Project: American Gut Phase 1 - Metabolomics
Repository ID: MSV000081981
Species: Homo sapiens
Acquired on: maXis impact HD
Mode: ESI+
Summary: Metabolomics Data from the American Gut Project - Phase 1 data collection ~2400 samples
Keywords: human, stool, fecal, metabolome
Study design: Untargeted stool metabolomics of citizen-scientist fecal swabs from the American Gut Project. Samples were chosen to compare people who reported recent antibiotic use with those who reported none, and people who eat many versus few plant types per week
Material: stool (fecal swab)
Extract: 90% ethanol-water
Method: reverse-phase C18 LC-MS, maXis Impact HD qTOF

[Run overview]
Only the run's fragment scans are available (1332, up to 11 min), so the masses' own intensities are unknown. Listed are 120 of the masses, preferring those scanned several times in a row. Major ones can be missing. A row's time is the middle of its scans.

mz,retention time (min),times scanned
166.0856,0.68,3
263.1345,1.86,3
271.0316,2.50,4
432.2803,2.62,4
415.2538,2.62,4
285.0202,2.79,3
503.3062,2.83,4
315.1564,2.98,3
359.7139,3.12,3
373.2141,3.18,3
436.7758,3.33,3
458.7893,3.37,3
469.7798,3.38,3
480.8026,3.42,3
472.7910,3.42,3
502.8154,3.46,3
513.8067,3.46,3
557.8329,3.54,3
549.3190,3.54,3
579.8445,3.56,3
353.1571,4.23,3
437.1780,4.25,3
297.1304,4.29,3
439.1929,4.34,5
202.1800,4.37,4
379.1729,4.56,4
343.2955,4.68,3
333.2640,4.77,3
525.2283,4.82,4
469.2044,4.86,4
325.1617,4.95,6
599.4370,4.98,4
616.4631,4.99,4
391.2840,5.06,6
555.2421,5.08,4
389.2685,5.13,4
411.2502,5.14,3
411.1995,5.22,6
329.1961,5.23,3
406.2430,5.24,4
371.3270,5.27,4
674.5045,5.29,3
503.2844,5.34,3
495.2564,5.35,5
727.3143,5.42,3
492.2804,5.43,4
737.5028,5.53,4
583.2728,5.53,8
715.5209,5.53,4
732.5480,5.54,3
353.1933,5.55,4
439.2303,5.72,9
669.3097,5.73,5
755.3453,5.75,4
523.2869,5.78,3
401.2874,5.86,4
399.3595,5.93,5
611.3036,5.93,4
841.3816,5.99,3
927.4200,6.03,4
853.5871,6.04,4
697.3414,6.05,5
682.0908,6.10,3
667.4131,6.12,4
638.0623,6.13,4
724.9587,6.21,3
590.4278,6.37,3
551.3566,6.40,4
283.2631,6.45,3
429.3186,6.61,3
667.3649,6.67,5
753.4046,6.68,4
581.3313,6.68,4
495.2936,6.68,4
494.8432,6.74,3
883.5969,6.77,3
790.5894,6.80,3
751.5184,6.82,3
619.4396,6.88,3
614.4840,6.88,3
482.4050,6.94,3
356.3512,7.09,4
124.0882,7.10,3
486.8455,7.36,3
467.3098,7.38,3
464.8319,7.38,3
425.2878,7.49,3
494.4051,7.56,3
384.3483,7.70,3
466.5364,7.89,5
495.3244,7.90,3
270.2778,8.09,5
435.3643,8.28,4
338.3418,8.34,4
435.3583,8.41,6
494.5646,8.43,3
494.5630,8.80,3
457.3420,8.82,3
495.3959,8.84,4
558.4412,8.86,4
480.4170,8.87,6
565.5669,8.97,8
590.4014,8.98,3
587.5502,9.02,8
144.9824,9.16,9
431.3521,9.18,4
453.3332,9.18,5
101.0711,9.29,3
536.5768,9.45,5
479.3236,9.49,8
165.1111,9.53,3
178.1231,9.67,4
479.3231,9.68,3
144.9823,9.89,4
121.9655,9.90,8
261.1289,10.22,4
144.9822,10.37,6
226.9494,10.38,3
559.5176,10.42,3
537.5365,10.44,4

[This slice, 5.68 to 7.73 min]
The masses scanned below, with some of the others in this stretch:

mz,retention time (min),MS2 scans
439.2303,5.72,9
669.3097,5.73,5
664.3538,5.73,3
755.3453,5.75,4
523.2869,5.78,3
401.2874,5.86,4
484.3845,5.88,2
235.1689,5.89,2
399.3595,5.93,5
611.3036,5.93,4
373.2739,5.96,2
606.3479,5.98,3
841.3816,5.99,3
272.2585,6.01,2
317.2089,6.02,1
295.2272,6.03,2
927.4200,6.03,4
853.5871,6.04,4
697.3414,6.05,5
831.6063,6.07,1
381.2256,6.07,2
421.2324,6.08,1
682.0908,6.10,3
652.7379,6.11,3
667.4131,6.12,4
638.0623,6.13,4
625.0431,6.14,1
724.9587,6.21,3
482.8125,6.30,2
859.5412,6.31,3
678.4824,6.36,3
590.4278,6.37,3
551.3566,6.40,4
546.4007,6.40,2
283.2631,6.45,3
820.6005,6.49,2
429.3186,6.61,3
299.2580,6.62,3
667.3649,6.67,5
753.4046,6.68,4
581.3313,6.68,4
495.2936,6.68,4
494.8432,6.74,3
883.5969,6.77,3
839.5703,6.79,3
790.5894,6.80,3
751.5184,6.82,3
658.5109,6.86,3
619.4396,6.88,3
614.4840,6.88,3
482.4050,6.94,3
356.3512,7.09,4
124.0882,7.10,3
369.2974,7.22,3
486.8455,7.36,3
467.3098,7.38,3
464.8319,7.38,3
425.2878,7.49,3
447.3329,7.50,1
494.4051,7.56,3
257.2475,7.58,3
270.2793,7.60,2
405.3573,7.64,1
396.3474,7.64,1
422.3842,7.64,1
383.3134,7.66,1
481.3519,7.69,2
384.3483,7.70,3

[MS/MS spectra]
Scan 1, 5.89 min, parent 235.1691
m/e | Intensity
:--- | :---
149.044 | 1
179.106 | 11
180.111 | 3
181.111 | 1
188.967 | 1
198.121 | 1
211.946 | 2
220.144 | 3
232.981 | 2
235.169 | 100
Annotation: C15H23O2+; most likely C15H22O2 as [M+H]+. No structure assigned. A better scan would help confirm this. Confidence 0.77.
Peak assignments: 235.169 C15H23O2+ (precursor); 220.144 C14H20O2+•; 179.106 C11H15O2+ (C4H8 lost)

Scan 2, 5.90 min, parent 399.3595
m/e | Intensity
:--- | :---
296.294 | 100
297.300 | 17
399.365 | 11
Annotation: [M+H]+ of C23H46N2O3; probably pendecamaine, CCCCCCCCCCCCCCCC(=O)NCCC[N+](C)(C)CC(=O)[O-] or a near isomer. Confidence 0.80.
Peak assignments: 296.294 C19H38NO+

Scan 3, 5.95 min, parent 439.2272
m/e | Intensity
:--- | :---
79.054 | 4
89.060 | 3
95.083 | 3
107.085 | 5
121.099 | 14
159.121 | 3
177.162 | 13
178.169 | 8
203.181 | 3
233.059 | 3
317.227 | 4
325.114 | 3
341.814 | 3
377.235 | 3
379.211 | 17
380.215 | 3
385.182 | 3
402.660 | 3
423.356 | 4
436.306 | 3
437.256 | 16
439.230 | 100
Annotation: Tentative composition C21H36NaO8+. A better scan would help confirm this.

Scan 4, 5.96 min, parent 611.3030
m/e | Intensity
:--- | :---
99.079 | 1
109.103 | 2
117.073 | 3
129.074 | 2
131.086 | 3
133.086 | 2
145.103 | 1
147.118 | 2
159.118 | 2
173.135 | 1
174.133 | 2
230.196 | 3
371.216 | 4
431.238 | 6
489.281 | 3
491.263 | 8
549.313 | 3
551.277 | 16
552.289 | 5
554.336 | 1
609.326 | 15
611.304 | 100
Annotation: Tentative composition C29H48NaO12+. A better scan would help confirm this.

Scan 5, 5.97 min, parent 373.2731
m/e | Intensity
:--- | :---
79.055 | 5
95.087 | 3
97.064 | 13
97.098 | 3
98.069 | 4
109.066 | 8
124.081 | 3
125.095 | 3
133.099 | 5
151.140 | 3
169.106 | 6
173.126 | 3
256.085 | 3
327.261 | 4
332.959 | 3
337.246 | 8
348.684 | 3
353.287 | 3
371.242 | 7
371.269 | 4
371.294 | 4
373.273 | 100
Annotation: Tentative composition C24H37O3+.

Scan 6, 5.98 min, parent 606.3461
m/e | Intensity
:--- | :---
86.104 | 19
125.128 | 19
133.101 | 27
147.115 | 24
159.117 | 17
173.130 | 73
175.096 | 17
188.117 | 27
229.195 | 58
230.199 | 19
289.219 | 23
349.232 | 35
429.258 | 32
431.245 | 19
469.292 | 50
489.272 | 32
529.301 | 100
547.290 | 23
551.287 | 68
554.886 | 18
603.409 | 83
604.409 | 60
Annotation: Tentative composition C29H52NO12+. A better scan would help confirm this. Some main peaks are unassigned, so the spectrum may be mixed.

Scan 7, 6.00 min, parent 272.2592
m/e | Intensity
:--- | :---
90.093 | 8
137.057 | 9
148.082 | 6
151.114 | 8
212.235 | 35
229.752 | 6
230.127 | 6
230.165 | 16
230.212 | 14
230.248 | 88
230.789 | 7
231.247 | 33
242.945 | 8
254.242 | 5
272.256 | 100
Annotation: The ion is C16H34NO2+. A better scan would help confirm this. Confidence 0.93.
Ranked candidates for C16H33NO2 [M+H]+: N-dodecyl-N-(2-hydroxyethyl)acetamide, CCCCCCCCCCCCN(CCO)C(C)=O (0.11); not listed (0.89)
Peak assignments: 272.256 C16H34NO2+ (precursor); 230.248 C14H32NO+ (C2H2O lost); 230.212 C13H28NO2+ (C3H6 lost)

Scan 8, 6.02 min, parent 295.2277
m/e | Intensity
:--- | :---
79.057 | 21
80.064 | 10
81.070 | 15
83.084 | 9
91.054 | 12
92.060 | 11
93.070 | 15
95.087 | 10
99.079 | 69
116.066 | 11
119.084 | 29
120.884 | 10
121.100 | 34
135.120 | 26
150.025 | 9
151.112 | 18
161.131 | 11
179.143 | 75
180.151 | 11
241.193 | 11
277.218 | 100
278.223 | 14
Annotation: The ion is C18H31O3+. A better scan would help confirm this.

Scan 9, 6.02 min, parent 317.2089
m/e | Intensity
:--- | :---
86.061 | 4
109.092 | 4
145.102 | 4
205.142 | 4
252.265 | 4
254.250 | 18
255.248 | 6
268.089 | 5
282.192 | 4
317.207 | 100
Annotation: Low-mass fragments fit 86.061 C4H8NO+.

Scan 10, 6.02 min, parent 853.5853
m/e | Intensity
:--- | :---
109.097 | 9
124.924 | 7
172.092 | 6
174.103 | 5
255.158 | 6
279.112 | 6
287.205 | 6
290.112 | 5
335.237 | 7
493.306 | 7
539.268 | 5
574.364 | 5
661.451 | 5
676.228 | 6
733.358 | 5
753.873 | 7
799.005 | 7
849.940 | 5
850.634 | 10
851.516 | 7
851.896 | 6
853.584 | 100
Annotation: Tentative composition C42H86NaO15+. This ion alone may not settle the call.

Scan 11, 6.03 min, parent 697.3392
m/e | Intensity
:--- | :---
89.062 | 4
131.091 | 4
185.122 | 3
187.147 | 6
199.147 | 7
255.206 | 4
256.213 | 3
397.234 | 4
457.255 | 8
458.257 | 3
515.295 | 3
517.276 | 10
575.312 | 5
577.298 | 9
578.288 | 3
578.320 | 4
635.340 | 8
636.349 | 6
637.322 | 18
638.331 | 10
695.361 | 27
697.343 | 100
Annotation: Tentative composition C33H54NaO14+. A better scan would help confirm this. Confidence 0.76.
Peak assignments: 697.343 C33H54NaO14+ (precursor); 638.331 C33H50O12+•; 636.349 C32H53NaO11+•; 635.340 C32H52NaO11+ (CH2O3 lost); 517.276 C27H42NaO8+; 515.295 C28H44NaO7+; 457.255 C25H38NaO6+; 397.234 C23H34NaO4+; 199.147 C15H19+; 187.147 C14H19+

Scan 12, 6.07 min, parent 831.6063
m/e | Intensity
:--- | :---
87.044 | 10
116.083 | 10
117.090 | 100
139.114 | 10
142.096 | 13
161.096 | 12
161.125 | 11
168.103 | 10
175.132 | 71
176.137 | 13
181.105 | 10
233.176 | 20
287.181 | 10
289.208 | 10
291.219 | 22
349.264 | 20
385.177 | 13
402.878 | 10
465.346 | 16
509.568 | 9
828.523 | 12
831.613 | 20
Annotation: Likely CC(O)COC(C)COC(C)COC(C)COC(C)COC(C)COC(C)COC(C)COC(C)COC(C)COC(C)COC(C)COC(C)COC(C)CO (C42H86O15, [M+H]+). Confidence 0.71. Class: Organooxygen compounds. A better scan would help confirm this.
Ranked candidates for C42H86O15 [M+H]+: CC(O)COC(C)COC(C)COC(C)COC(C)COC(C)COC(C)COC(C)COC(C)COC(C)COC(C)COC(C)COC(C)COC(C)CO (0.71); not listed (0.29)
Peak assignments: 175.132 C9H19O3+; 161.096 C11H13O+; 117.090 C6H13O2+; 87.044 C4H7O2+

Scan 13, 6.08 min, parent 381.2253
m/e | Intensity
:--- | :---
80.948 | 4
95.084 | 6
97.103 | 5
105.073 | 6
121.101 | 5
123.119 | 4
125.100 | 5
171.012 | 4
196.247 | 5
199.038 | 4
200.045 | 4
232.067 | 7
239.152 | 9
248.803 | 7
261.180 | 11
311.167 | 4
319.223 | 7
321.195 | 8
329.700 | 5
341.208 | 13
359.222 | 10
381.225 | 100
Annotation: Tentative composition C19H34NaO6+. A better scan would help confirm this.

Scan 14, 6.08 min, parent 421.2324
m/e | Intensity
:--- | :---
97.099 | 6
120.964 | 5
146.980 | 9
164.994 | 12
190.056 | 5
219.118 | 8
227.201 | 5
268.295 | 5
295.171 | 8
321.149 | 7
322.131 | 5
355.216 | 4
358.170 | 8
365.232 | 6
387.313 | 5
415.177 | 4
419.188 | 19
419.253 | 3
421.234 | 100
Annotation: Tentative composition C18H39NaO7P+.

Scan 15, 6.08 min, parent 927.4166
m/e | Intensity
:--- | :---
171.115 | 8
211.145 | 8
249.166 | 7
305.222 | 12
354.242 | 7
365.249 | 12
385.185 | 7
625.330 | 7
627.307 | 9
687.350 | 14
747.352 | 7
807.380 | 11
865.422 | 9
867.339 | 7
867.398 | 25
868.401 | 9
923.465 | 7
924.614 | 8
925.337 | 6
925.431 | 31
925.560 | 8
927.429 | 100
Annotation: Tentative composition C43H68NaO20+. A better scan would help confirm this. Confidence 0.75.
Peak assignments: 927.429 C43H68NaO20+ (precursor); 867.398 C41H64NaO18+ (C2H4O2 lost); 865.422 C42H66NaO17+ (CH2O3 lost); 747.352 C37H56NaO14+; 627.307 C24H51O18+; 385.185 C19H29O8+

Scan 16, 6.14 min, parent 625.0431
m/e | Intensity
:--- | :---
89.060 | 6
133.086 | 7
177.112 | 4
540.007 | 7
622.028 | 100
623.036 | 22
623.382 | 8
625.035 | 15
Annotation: Low-mass fragments fit 133.086 C6H13O3+, 89.060 C4H9O2+.

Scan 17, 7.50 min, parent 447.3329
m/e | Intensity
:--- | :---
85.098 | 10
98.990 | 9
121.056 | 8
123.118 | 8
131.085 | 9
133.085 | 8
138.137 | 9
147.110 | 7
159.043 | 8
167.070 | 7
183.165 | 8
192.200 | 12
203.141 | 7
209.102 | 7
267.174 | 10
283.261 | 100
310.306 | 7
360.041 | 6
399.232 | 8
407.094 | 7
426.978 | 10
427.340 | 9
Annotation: Tentative composition C24H47O7+. A better scan would help confirm this. Confidence 0.80.
Ranked candidates for C24H46O7 [M+H]+: CCCCCCCCCCCCCCCC(=O)OCCOCC(O)C1OCC(O)C1O (0.11); 2-[2-[2-(2-hexadecanoyloxyethoxy)ethoxy]ethoxy]acetic acid, CCCCCCCCCCCCCCCC(=O)OCCOCCOCCOCC(=O)O (0.05); CCCCCCC(O)CCCCCCCCCCC(=O)OC(CO)C1OCC(O)C1O (0.03); not listed (0.81)
Peak assignments: 283.261 C18H35O2+; 209.102 C8H17O6+; 203.141 C14H19O+; 167.070 C9H11O3+; 159.043 C10H7O2+; 131.085 C10H11+

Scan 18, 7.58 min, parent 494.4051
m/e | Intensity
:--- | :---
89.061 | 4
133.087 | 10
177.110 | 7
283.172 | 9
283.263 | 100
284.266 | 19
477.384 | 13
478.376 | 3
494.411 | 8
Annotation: Tentative composition C26H56NO7+. This spectrum alone may not be enough to confirm it. Some main peaks are unassigned, so the spectrum may be mixed.

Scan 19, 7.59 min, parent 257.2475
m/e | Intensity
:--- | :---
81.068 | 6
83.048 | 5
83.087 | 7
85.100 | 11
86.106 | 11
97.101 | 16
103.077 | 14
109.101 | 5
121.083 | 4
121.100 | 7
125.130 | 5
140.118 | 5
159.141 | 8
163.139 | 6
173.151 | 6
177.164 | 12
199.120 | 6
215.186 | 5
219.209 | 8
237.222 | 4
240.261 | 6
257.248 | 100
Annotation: C16H33O2+; most likely C16H32O2 as [M+H]+. No structure assigned.

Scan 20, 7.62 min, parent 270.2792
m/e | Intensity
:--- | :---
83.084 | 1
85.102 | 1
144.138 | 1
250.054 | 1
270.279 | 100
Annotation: C17H36NO+; most likely C17H35NO as [M+H]+. No structure assigned. Confidence 0.75.
Ranked candidates for C17H35NO [M+H]+: Capsi-amide, CC(=O)NCCCCCCCCCCCCC(C)C (0.25); 2-propyl-N-(3-propylhexan-2-yl)pentanamide, CCCC(CCC)C(=O)NC(C)C(CCC)CCC (0.05); N-(2-methyltetradecan-3-yl)acetamide, CCCCCCCCCCCC(NC(C)=O)C(C)C (0.03); not listed (0.67)
Peak assignments: 270.279 C17H36NO+ (precursor); 144.138 C8H18NO+; 85.102 C6H13+; 83.084 C6H11+

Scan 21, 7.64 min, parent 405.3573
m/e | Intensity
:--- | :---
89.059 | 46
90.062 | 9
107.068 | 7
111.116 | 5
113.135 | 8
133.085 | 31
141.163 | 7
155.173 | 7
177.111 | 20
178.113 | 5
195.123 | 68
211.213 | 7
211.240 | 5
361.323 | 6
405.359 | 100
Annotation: C23H49O5+; most likely C23H48O5 as [M+H]+. No structure assigned. Confidence 0.91. Class: Organooxygen compounds. A better scan would help confirm this.
Ranked candidates for C23H48O5 [M+H]+: CCCCCCCCCCCCOCCOCC(C)OCC(C)OCC(C)O (in silico) (0.15); not listed (0.85)
Peak assignments: 405.359 C23H49O5+ (precursor); 195.123 C8H19O5+; 141.163 C10H21+; 111.116 C8H15+

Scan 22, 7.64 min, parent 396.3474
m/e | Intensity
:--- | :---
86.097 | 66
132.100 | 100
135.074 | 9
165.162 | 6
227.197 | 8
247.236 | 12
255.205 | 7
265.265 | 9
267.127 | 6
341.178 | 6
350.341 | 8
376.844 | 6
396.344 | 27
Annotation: The ion is C24H46NO3+. A better scan would help confirm this. Some main peaks are unassigned, so the spectrum may be mixed.

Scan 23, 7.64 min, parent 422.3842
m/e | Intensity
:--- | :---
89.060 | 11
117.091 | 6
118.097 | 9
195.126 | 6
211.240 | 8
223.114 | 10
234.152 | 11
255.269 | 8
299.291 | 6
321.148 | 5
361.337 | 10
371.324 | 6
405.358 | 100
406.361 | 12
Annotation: Elutes with scan 21, and together they fit one molecule, C23H48O5, as [M+H]+ there and [M+NH4]+ here. That would make the ion C23H52NO5+.
Ranked candidates for C23H48O5 [M+NH4]+: 2-[2-[2-(2-pentadecoxyethoxy)ethoxy]ethoxy]ethanol, CCCCCCCCCCCCCCCOCCOCCOCCOCCO (0.24); not listed (0.76)
Peak assignments: 405.358 C23H49O5+ (NH3 lost); 117.091 C6H13O2+

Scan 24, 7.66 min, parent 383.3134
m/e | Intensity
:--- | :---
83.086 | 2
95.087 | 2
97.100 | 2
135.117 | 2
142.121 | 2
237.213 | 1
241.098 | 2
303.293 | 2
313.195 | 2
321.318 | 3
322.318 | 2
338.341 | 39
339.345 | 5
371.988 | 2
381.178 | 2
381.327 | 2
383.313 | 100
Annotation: Tentative composition C21H44NaO4+. This ion alone may not settle the call.

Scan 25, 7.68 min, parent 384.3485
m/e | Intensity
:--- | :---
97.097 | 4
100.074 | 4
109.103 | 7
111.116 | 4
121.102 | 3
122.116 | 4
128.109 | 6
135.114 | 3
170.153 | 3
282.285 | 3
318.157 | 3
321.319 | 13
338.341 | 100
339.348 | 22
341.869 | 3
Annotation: C23H46NO3+; most likely C23H45NO3 as [M+H]+. No structure assigned. Confidence 0.83.
Peak assignments: 338.341 C22H44NO+ (CH2O2 lost)

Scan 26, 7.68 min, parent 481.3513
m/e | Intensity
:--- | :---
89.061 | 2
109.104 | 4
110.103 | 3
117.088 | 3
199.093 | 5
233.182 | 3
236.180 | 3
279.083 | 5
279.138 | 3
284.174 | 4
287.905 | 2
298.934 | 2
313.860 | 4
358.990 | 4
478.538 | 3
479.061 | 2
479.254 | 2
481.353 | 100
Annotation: The ion is C26H50NaO6+. This ion alone may not settle the call.

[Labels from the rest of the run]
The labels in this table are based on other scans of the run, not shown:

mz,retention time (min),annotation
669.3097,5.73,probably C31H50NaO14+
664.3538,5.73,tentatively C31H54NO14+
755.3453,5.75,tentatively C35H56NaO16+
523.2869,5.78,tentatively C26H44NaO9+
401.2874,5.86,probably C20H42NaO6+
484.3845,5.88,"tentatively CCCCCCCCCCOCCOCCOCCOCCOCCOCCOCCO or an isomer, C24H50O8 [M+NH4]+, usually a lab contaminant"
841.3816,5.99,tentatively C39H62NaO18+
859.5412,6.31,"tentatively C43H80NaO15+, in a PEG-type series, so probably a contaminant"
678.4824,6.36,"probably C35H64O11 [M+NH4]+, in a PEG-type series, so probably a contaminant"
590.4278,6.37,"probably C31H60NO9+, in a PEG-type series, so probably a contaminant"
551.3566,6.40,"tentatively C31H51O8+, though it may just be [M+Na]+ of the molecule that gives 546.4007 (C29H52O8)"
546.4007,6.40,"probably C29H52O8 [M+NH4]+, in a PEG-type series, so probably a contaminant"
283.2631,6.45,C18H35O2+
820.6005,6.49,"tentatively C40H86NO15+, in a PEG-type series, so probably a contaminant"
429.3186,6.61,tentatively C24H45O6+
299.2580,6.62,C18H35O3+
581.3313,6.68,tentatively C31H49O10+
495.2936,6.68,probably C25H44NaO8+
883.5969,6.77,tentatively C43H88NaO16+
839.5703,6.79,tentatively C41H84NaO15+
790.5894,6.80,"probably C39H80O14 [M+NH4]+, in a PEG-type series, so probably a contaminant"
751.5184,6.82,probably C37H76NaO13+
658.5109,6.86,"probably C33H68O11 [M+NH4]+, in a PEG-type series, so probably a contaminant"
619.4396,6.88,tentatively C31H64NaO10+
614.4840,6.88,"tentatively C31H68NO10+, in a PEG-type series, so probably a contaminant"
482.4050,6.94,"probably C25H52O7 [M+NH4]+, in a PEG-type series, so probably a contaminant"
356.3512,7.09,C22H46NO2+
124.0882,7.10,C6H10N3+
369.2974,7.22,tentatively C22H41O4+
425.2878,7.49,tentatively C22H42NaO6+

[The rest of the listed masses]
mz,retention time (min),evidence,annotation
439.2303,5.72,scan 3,tentatively C21H36NaO8+
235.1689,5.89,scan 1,probably C15H22O2 [M+H]+
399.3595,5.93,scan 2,"likely pendecamaine or an isomer, C23H46N2O3 [M+H]+, usually a lab contaminant"
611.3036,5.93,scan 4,tentatively C29H48NaO12+
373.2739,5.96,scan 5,tentatively C24H37O3+
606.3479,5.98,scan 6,tentatively C29H52NO12+ (the spectrum may be mixed)
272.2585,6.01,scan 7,probably C16H34NO2+
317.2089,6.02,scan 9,unlabelled
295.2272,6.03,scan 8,probably C18H31O3+
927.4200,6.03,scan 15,tentatively C43H68NaO20+
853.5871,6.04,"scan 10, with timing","probably [M+Na]+ of the molecule that gives 831.6063 (C42H86O15), usually a lab contaminant"
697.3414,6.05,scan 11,tentatively C33H54NaO14+
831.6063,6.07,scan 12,"likely CC(O)COC(C)COC(C)COC(C)COC(C)COC(C)COC(C)COC(C)COC(C)COC(C)COC(C)COC(C)COC(C)COC(C)CO, C42H86O15 [M+H]+, usually a lab contaminant"
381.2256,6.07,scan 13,tentatively C19H34NaO6+
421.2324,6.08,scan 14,tentatively C18H39NaO7P+
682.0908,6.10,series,"likely an ethoxylated polymer, in a series with steps of C2H4O"
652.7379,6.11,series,"likely an ethoxylated polymer, in a series with steps of C2H4O"
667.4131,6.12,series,"likely an ethoxylated polymer, in a series with steps of C2H4O"
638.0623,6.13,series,"likely an ethoxylated polymer, in a series with steps of C2H4O"
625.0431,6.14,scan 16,unlabelled
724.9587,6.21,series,"likely an ethoxylated polymer, in a series with steps of C2H4O"
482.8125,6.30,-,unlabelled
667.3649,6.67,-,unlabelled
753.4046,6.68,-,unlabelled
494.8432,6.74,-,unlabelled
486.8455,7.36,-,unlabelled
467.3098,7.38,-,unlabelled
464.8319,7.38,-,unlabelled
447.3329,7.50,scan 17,tentatively C24H47O7+
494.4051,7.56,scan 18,tentatively C26H56NO7+ (the spectrum may be mixed)
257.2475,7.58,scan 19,probably C16H32O2 [M+H]+
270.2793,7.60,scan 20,probably C17H35NO [M+H]+
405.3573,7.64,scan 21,probably C23H48O5 [M+H]+
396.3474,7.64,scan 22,probably C24H46NO3+ (the spectrum may be mixed)
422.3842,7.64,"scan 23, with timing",probably [M+NH4]+ of the molecule that gives 405.3573 (C23H48O5)
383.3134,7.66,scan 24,tentatively C21H44NaO4+
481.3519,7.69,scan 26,probably C26H50NaO6+
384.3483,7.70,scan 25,probably C23H45NO3 [M+H]+

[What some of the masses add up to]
- At 6.07 min, 2 masses probably come from one molecule, likely CC(O)COC(C)COC(C)COC(C)COC(C)COC(C)COC(C)COC(C)COC(C)COC(C)COC(C)COC(C)COC(C)COC(C)CO (C42H86O15), usually a lab contaminant: 831.6063 [M+H]+ and 853.5871 [M+Na]+.
- At 7.64 min, 2 masses probably come from one molecule, C23H48O5: 405.3573 [M+H]+ and 422.3842 [M+NH4]+.